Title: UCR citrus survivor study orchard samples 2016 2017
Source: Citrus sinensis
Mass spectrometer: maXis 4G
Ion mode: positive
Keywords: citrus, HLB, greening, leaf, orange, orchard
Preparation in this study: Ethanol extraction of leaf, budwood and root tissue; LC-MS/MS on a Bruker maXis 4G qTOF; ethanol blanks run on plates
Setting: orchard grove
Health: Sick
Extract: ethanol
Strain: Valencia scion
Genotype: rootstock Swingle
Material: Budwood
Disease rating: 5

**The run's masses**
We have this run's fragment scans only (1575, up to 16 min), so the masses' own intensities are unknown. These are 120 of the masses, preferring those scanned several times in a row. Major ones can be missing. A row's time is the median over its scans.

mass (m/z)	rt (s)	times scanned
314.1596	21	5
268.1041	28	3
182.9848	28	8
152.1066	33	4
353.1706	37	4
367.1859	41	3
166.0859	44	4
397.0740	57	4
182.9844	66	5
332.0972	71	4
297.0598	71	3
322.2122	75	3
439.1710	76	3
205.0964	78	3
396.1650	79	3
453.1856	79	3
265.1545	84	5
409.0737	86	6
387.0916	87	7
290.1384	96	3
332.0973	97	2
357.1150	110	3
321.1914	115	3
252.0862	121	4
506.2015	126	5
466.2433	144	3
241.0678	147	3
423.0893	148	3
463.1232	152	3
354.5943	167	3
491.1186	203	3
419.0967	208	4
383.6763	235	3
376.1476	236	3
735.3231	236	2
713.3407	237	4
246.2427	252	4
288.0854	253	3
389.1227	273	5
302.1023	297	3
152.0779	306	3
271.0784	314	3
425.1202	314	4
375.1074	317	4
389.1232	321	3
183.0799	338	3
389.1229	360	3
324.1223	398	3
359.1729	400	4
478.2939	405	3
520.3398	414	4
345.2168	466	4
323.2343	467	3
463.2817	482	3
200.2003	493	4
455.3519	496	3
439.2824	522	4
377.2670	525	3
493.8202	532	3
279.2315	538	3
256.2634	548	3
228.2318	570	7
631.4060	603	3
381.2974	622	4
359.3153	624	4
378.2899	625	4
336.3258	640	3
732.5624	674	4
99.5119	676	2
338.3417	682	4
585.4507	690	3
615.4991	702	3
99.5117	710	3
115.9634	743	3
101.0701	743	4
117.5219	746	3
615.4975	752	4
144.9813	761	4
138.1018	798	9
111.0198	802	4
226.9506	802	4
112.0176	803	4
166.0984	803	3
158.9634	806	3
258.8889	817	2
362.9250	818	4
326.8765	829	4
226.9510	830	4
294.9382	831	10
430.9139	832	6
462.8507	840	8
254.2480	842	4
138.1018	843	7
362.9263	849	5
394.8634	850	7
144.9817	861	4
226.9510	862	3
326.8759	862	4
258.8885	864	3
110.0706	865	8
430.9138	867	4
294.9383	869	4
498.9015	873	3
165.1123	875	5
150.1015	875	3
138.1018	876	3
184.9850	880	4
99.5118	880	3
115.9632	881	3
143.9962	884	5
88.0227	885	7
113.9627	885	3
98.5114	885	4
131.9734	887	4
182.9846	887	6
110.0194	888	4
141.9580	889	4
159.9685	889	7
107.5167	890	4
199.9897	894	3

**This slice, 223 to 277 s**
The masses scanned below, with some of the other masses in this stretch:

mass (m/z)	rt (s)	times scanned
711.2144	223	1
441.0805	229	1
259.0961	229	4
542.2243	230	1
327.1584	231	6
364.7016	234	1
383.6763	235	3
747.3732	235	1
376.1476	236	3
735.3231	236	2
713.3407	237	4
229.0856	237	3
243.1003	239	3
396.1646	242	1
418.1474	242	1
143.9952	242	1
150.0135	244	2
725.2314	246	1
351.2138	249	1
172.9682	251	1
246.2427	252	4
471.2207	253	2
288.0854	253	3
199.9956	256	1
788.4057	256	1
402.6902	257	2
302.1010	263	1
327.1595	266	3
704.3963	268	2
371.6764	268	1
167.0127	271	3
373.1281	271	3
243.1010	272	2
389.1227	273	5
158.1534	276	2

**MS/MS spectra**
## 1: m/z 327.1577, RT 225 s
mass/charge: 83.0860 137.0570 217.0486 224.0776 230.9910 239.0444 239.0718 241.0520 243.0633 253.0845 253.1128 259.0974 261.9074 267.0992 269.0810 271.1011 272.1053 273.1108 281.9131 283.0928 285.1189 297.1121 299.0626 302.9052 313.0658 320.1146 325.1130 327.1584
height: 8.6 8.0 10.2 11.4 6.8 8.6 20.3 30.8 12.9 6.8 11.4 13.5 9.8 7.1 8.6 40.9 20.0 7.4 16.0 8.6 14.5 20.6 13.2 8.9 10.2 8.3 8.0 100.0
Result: Tentative composition C20H23O4+. This scan alone may not settle the call.

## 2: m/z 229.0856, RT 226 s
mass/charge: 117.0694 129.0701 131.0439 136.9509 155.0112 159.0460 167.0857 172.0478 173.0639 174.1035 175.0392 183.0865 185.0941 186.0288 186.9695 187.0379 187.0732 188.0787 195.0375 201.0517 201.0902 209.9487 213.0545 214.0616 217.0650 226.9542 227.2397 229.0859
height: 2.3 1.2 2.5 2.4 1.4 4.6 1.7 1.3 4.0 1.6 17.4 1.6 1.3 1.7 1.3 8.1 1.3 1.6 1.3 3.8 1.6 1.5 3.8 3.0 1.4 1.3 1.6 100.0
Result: Ion formula C14H13O3+; adduct and structure open.
Annotated peaks:
- 229.0859: C14H13O3+ (precursor)
- 213.0545: C13H9O3+ loss of CH4
- 201.0902: C13H13O2+ loss of CO
- 187.0379: C11H7O3+ loss of C3H6
- 175.0392: C10H7O3+ loss of C4H6
- 167.0857: C13H11+ loss of CH2O3
- 129.0701: C10H9+
- 117.0694: C9H9+

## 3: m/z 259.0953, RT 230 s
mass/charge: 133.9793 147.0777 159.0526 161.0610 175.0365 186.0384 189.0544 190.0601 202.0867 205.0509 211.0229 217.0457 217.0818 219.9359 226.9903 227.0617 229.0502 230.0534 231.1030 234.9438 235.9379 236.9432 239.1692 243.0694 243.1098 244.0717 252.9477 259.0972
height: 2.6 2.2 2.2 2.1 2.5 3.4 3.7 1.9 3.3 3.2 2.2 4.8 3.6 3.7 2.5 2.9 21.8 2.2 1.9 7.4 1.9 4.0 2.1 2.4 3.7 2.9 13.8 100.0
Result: Ion formula C15H15O4+; adduct and structure open. This scan alone may not settle the call.

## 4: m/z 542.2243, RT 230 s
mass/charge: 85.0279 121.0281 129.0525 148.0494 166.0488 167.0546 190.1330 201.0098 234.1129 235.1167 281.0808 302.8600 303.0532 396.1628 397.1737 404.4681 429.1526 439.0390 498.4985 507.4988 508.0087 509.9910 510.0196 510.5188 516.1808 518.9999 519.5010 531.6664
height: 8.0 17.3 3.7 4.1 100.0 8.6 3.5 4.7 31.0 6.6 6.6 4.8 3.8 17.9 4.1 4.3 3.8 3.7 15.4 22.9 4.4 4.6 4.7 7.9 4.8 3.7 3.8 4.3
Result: Likely formula C25H35NO12 ([M+H]+, ion C25H36NO12+).
Annotated peaks:
- 396.1628: C19H26NO8+
- 281.0808: C17H13O4+
- 234.1129: C13H16NO3+
- 166.0488: C8H8NO3+
- 121.0281: C7H5O2+
- 85.0279: C4H5O2+

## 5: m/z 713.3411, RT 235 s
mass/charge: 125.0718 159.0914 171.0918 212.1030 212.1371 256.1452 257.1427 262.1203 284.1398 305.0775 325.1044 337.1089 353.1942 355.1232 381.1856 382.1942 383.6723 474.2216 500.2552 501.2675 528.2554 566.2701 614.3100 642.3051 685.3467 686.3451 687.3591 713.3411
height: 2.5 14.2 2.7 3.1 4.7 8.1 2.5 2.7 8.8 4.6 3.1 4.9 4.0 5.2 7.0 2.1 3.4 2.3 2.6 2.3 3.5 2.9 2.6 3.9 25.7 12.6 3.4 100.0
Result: Likely formula C37H44N8O7 ([M+H]+, ion C37H45N8O7+).
Annotated peaks:
- 713.3411: C37H45N8O7+ (precursor)
- 685.3467: C36H45N8O6+ loss of CO
- 642.3051: C34H40N7O6+ loss of C3H5NO
- 614.3100: C33H40N7O5+ loss of C4H5NO2
- 284.1398: C16H18N3O2+
- 256.1452: C15H18N3O+
- 212.1030: C9H14N3O3+
- 171.0918: C11H11N2+
- 159.0914: C10H11N2+
- 125.0718: C6H9N2O+
Chance of each structure for C37H44N8O7 [M+H]+:
- CC1NC(=O)CNC(=O)CNC(=O)C(Cc2ccccc2)NC(=O)C(Cc2c[nH]c3ccccc23)NC(=O)C2CCCN2C(=O)C2CCCN2C1=O (in silico), p=0.21
- other, p=0.79

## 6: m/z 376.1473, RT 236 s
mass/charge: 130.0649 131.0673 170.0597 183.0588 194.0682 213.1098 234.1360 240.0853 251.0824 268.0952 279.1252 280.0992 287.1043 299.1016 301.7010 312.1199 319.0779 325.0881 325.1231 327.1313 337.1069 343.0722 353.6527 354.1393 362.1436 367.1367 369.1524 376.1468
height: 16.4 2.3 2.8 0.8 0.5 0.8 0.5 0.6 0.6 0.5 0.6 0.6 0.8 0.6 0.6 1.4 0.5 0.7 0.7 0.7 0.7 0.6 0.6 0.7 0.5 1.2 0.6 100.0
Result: Likely formula C18H21N3O6 ([M+H]+, ion C18H22N3O6+). This scan alone may not settle the call.
Annotated peaks:
- 376.1468: C18H22N3O6+ (precursor)
- 170.0597: C11H8NO+
- 130.0649: C9H8N+
Chance of each structure for C18H21N3O6 [M+H]+:
- CC(NC(=O)CCC(NC(=O)Cc1c[nH]c2ccccc12)C(=O)O)C(=O)O (in silico), p=0.08
- CCOC(=O)C(NC(=O)C(Cc1c[nH]c2ccccc12)=NO)C(=O)OCC, p=0.03
- other, p=0.89

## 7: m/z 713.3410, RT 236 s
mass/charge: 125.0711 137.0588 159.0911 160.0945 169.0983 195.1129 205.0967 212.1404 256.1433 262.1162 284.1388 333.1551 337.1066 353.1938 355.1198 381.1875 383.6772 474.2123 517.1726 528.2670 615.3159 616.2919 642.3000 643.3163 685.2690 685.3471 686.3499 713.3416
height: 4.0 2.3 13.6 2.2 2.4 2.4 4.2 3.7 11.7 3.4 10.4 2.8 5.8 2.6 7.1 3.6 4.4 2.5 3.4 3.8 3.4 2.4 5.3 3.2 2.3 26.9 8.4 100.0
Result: Likely formula C37H44N8O7 ([M+H]+, ion C37H45N8O7+). Likely class: Carboxylic acids and derivatives.
Annotated peaks:
- 713.3416: C37H45N8O7+ (precursor)
- 685.3471: C36H45N8O6+ loss of CO
- 642.3000: C34H40N7O6+ loss of C3H5NO
- 616.2919: C32H38N7O6+ loss of C5H7NO
- 517.1726: C27H25N4O7+
- 284.1388: C16H18N3O2+
- 256.1433: C15H18N3O+
- 205.0967: C11H13N2O2+
- 195.1129: C10H15N2O2+
- 169.0983: C8H13N2O2+
- 159.0911: C10H11N2+
- 137.0588: C8H9O2+
- 125.0711: C6H9N2O+
Chance of each structure for C37H44N8O7 [M+H]+:
- CC1NC(=O)CNC(=O)CNC(=O)C(Cc2ccccc2)NC(=O)C(Cc2c[nH]c3ccccc23)NC(=O)C2CCCN2C(=O)C2CCCN2C1=O (in silico), p=0.21
- other, p=0.79

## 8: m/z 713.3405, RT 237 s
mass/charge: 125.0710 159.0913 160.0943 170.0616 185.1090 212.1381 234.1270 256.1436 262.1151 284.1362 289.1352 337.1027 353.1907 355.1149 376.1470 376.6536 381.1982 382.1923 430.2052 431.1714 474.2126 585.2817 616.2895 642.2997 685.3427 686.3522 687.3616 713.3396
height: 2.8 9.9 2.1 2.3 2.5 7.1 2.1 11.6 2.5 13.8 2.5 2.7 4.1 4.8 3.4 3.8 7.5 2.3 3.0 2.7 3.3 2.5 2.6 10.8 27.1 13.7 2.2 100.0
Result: Likely formula C37H44N8O7 ([M+H]+, ion C37H45N8O7+).
Annotated peaks:
- 713.3396: C37H45N8O7+ (precursor)
- 685.3427: C36H45N8O6+ loss of CO
- 642.2997: C34H40N7O6+ loss of C3H5NO
- 616.2895: C32H38N7O6+ loss of C5H7NO
- 382.1923: C25H24N3O+
- 284.1362: C11H18N5O4+
- 262.1151: C8H16N5O5+
- 256.1436: C15H18N3O+
- 234.1270: C17H16N+
- 212.1381: C10H18N3O2+
- 159.0913: C10H11N2+
- 125.0710: C6H9N2O+
Chance of each structure for C37H44N8O7 [M+H]+:
- CC1NC(=O)CNC(=O)CNC(=O)C(Cc2ccccc2)NC(=O)C(Cc2c[nH]c3ccccc23)NC(=O)C2CCCN2C(=O)C2CCCN2C1=O (in silico), p=0.21
- other, p=0.79

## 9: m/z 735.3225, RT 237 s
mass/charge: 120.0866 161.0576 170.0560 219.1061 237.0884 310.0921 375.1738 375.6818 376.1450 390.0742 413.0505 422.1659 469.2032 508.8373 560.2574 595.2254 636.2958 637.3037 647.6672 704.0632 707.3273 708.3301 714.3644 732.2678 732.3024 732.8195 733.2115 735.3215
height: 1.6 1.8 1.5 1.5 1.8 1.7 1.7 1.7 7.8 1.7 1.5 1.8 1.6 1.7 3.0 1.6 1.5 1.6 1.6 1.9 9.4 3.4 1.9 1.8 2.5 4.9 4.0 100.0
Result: Comes out with scan 5, and the two masses fit one molecule, C37H44N8O7, as [M+H]+ there and [M+Na]+ here. The ion is then C37H44N8NaO7+.
Annotated peaks:
- 735.3215: C37H44N8NaO7+ (precursor)
- 707.3273: C36H44N8NaO6+ loss of CO
- 636.2958: C35H38N7O5+ loss of C2H6NNaO2

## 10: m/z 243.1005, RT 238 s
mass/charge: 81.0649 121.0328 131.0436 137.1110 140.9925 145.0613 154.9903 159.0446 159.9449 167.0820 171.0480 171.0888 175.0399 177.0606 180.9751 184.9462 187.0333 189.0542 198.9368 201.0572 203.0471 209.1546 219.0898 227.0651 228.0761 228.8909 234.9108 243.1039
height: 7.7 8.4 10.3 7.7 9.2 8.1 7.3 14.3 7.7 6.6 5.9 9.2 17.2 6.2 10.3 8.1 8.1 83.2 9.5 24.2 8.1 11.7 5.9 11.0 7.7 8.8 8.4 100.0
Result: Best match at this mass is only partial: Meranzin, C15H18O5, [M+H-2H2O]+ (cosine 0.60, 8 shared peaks).

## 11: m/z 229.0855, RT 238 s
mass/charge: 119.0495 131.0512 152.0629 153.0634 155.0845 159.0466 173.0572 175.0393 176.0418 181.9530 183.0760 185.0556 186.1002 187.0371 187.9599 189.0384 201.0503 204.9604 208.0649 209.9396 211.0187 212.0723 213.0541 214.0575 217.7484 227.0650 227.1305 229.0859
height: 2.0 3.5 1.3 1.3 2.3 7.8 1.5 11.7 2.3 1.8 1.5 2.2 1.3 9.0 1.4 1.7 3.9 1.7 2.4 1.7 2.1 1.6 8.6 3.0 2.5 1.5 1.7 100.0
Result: Ion formula C14H13O3+; adduct and structure open. This scan alone may not settle the call.

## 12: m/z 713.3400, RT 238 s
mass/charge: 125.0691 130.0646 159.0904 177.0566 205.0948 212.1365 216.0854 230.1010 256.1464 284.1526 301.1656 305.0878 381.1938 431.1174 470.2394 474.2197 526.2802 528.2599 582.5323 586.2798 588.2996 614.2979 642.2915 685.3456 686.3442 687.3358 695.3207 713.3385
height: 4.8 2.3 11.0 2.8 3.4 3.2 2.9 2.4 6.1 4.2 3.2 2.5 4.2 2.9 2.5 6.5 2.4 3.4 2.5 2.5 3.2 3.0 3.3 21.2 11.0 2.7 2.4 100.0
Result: Likely formula C37H44N8O7 ([M+H]+, ion C37H45N8O7+). This scan alone may not settle the call.
Annotated peaks:
- 713.3385: C37H45N8O7+ (precursor)
- 685.3456: C36H45N8O6+ loss of CO
- 642.2915: C35H40N5O7+ loss of C2H5N3
- 614.2979: C34H40N5O6+ loss of C3H5N3O
- 212.1365: C5H18N5O4+
- 159.0904: C10H11N2+
- 130.0646: C9H8N+
Chance of each structure for C37H44N8O7 [M+H]+:
- CC1NC(=O)CNC(=O)CNC(=O)C(Cc2ccccc2)NC(=O)C(Cc2c[nH]c3ccccc23)NC(=O)C2CCCN2C(=O)C2CCCN2C1=O (in silico), p=0.19
- other, p=0.81

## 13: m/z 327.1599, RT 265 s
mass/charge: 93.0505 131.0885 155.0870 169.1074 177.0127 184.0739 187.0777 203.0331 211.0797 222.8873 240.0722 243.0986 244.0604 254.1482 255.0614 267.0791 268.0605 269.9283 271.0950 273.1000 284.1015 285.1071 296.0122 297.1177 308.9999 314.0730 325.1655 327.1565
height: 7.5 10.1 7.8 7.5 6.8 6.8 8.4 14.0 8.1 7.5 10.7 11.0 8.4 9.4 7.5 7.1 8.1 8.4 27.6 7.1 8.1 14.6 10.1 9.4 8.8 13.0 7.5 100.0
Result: Tentative composition C20H23O4+.

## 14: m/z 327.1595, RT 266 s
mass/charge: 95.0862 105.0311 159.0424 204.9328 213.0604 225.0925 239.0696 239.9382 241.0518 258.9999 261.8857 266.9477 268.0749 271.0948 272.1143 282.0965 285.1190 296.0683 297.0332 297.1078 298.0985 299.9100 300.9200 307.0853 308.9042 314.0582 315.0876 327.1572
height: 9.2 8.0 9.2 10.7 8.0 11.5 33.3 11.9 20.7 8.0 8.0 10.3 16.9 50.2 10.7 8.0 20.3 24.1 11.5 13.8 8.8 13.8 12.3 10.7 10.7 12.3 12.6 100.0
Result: Tentative composition C20H23O4+.

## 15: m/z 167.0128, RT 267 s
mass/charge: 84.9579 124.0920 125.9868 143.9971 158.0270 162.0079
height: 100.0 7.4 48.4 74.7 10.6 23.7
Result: Likely inorganic or metal-containing ion.

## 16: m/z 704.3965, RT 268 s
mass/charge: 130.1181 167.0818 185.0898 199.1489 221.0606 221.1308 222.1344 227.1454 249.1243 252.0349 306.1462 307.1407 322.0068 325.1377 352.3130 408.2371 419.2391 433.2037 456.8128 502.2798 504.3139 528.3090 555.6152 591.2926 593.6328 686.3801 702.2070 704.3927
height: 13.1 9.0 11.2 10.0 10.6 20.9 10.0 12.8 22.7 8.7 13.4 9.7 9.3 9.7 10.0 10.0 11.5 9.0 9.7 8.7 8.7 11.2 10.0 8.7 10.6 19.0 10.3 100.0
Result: Likely formula C34H53N7O9 ([M+H]+, ion C34H54N7O9+). This scan alone may not settle the call.
Annotated peaks:
- 704.3927: C34H54N7O9+ (precursor)
- 686.3801: C34H52N7O8+ loss of H2O
- 591.2926: C31H39N6O6+
- 249.1243: C13H17N2O3+
- 221.1308: C17H17+
- 199.1489: C15H19+
- 167.0818: C8H11N2O2+

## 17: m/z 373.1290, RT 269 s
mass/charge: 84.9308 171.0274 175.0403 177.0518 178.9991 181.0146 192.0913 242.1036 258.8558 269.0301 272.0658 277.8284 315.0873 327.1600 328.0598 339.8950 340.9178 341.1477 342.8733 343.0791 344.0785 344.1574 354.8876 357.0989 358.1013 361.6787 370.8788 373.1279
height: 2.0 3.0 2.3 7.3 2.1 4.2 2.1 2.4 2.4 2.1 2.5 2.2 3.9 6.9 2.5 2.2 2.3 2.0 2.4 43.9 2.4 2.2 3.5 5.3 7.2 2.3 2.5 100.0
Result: Likely formula C20H20O7 ([M+H]+, ion C20H21O7+).
Annotated peaks:
- 373.1279: C20H21O7+ (precursor)
- 357.0989: C19H17O7+ loss of CH4
- 343.0791: C18H15O7+ loss of C2H6
- 315.0873: C17H15O6+ loss of C3H6O
- 171.0274: C7H7O5+

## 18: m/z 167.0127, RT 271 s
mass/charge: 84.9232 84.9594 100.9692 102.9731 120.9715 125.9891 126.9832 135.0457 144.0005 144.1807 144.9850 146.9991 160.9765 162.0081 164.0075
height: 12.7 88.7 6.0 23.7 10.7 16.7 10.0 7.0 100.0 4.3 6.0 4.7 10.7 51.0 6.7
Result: Likely calcium adduct ion: CaC5H7N2O2+.

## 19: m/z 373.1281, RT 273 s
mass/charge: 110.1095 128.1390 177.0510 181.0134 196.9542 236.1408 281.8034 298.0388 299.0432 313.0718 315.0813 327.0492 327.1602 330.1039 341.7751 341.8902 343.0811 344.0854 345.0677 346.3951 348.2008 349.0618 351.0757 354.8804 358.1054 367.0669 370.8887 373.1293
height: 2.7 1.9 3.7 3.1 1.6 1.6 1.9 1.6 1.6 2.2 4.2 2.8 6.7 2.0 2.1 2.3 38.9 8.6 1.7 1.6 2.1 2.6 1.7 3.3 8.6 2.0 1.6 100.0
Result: Likely formula C20H20O7 ([M+H]+, ion C20H21O7+).
Annotated peaks:
- 373.1293: C20H21O7+ (precursor)
- 343.0811: C18H15O7+ loss of C2H6
- 313.0718: C17H13O6+ loss of C3H8O
- 181.0134: C8H5O5+

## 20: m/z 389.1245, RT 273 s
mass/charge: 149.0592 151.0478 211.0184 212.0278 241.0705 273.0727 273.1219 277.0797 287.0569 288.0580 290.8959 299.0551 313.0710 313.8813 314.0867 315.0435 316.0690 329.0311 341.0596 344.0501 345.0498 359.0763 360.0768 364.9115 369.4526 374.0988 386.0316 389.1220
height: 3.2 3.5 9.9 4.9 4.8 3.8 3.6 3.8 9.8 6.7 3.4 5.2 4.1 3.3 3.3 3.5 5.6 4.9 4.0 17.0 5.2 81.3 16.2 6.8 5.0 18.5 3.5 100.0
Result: Likely formula C20H20O8 ([M+H]+, ion C20H21O8+).
Annotated peaks:
- 389.1220: C20H21O8+ (precursor)
- 359.0763: C18H15O8+ loss of C2H6
- 313.0710: C17H13O6+ loss of C3H8O2
- 299.0551: C16H11O6+ loss of C4H10O2
- 287.0569: C15H11O6+
- 241.0705: C11H13O6+

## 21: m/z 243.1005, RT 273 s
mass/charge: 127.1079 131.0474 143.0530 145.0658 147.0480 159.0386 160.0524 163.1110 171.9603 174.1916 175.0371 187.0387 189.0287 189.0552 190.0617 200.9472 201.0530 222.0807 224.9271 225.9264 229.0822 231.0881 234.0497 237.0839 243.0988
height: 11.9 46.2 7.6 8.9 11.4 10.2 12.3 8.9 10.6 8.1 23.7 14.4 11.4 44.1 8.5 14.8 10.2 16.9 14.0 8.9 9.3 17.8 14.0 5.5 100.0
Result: Tentative composition C15H15O3+. Much of the strong signal is not assigned to this ion.

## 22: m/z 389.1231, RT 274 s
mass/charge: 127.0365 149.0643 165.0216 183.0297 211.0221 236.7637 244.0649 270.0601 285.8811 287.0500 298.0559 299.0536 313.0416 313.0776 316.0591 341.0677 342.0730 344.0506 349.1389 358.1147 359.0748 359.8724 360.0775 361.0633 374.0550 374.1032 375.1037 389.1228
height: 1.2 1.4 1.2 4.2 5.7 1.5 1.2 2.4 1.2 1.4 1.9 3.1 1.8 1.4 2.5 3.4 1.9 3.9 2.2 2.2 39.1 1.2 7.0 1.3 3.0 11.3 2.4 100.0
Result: Likely formula C20H20O8 ([M+H]+, ion C20H21O8+).
Annotated peaks:
- 389.1228: C20H21O8+ (precursor)
- 359.0748: C18H15O8+ loss of C2H6
- 341.0677: C18H13O7+
- 299.0536: C16H11O6+ loss of C4H10O2
- 211.0221: C9H7O6+
- 183.0297: C8H7O5+

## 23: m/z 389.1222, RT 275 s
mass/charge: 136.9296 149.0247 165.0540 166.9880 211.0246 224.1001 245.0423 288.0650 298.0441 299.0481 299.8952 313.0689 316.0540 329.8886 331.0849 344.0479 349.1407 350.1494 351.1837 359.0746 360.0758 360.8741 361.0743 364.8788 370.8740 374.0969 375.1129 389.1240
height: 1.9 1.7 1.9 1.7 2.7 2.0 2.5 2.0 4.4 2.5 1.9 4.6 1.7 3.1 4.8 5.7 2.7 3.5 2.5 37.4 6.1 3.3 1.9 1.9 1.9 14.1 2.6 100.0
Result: Likely formula C20H20O8 ([M+H]+, ion C20H21O8+).
Annotated peaks:
- 389.1240: C20H21O8+ (precursor)
- 359.0746: C18H15O8+ loss of C2H6
- 313.0689: C17H13O6+ loss of C3H8O2
- 245.0423: C13H9O5+
- 211.0246: C9H7O6+
- 165.0540: C9H9O3+

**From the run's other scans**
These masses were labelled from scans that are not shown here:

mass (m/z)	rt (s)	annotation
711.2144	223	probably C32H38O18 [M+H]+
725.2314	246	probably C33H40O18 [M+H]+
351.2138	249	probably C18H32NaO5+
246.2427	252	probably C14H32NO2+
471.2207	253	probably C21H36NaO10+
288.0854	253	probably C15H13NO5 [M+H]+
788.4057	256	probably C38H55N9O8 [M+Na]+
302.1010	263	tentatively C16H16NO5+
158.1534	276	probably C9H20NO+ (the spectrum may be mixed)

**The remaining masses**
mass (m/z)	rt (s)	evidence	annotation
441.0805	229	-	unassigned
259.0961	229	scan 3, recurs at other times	probably C15H15O4+ (perhaps background, or a peak's tail)
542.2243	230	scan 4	probably C25H35NO12 [M+H]+
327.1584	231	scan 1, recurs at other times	tentatively C20H23O4+ (perhaps background, or a peak's tail)
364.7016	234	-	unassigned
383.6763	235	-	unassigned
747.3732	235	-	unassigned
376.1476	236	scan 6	probably C18H21N3O6 [M+H]+
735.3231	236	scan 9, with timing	probably [M+Na]+ of the molecule that gives 713.3407 (C37H44N8O7)
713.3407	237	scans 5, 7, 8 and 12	probably C37H44N8O7 [M+H]+
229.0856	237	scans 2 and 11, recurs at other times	C14H13O3+ (perhaps background, or a peak's tail)
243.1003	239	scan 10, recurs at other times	unassigned (perhaps background, or a peak's tail)
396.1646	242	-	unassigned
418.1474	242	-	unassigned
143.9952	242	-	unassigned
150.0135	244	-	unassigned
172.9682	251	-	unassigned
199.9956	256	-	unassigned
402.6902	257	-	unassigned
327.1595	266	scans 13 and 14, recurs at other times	tentatively C20H23O4+ (perhaps background, or a peak's tail)
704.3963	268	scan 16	probably C34H53N7O9 [M+H]+
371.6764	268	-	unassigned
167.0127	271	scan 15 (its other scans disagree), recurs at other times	probably an inorganic or metal-containing ion (perhaps background, or a peak's tail)
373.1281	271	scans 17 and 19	probably C20H20O7 [M+H]+
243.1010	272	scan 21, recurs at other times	tentatively C15H15O3+ (the spectrum may be mixed) (perhaps background, or a peak's tail)
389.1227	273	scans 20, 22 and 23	probably C20H20O8 [M+H]+

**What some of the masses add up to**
- At 237 s, 2 masses probably come from one molecule, C37H44N8O7: 713.3407 [M+H]+ and 735.3231 [M+Na]+.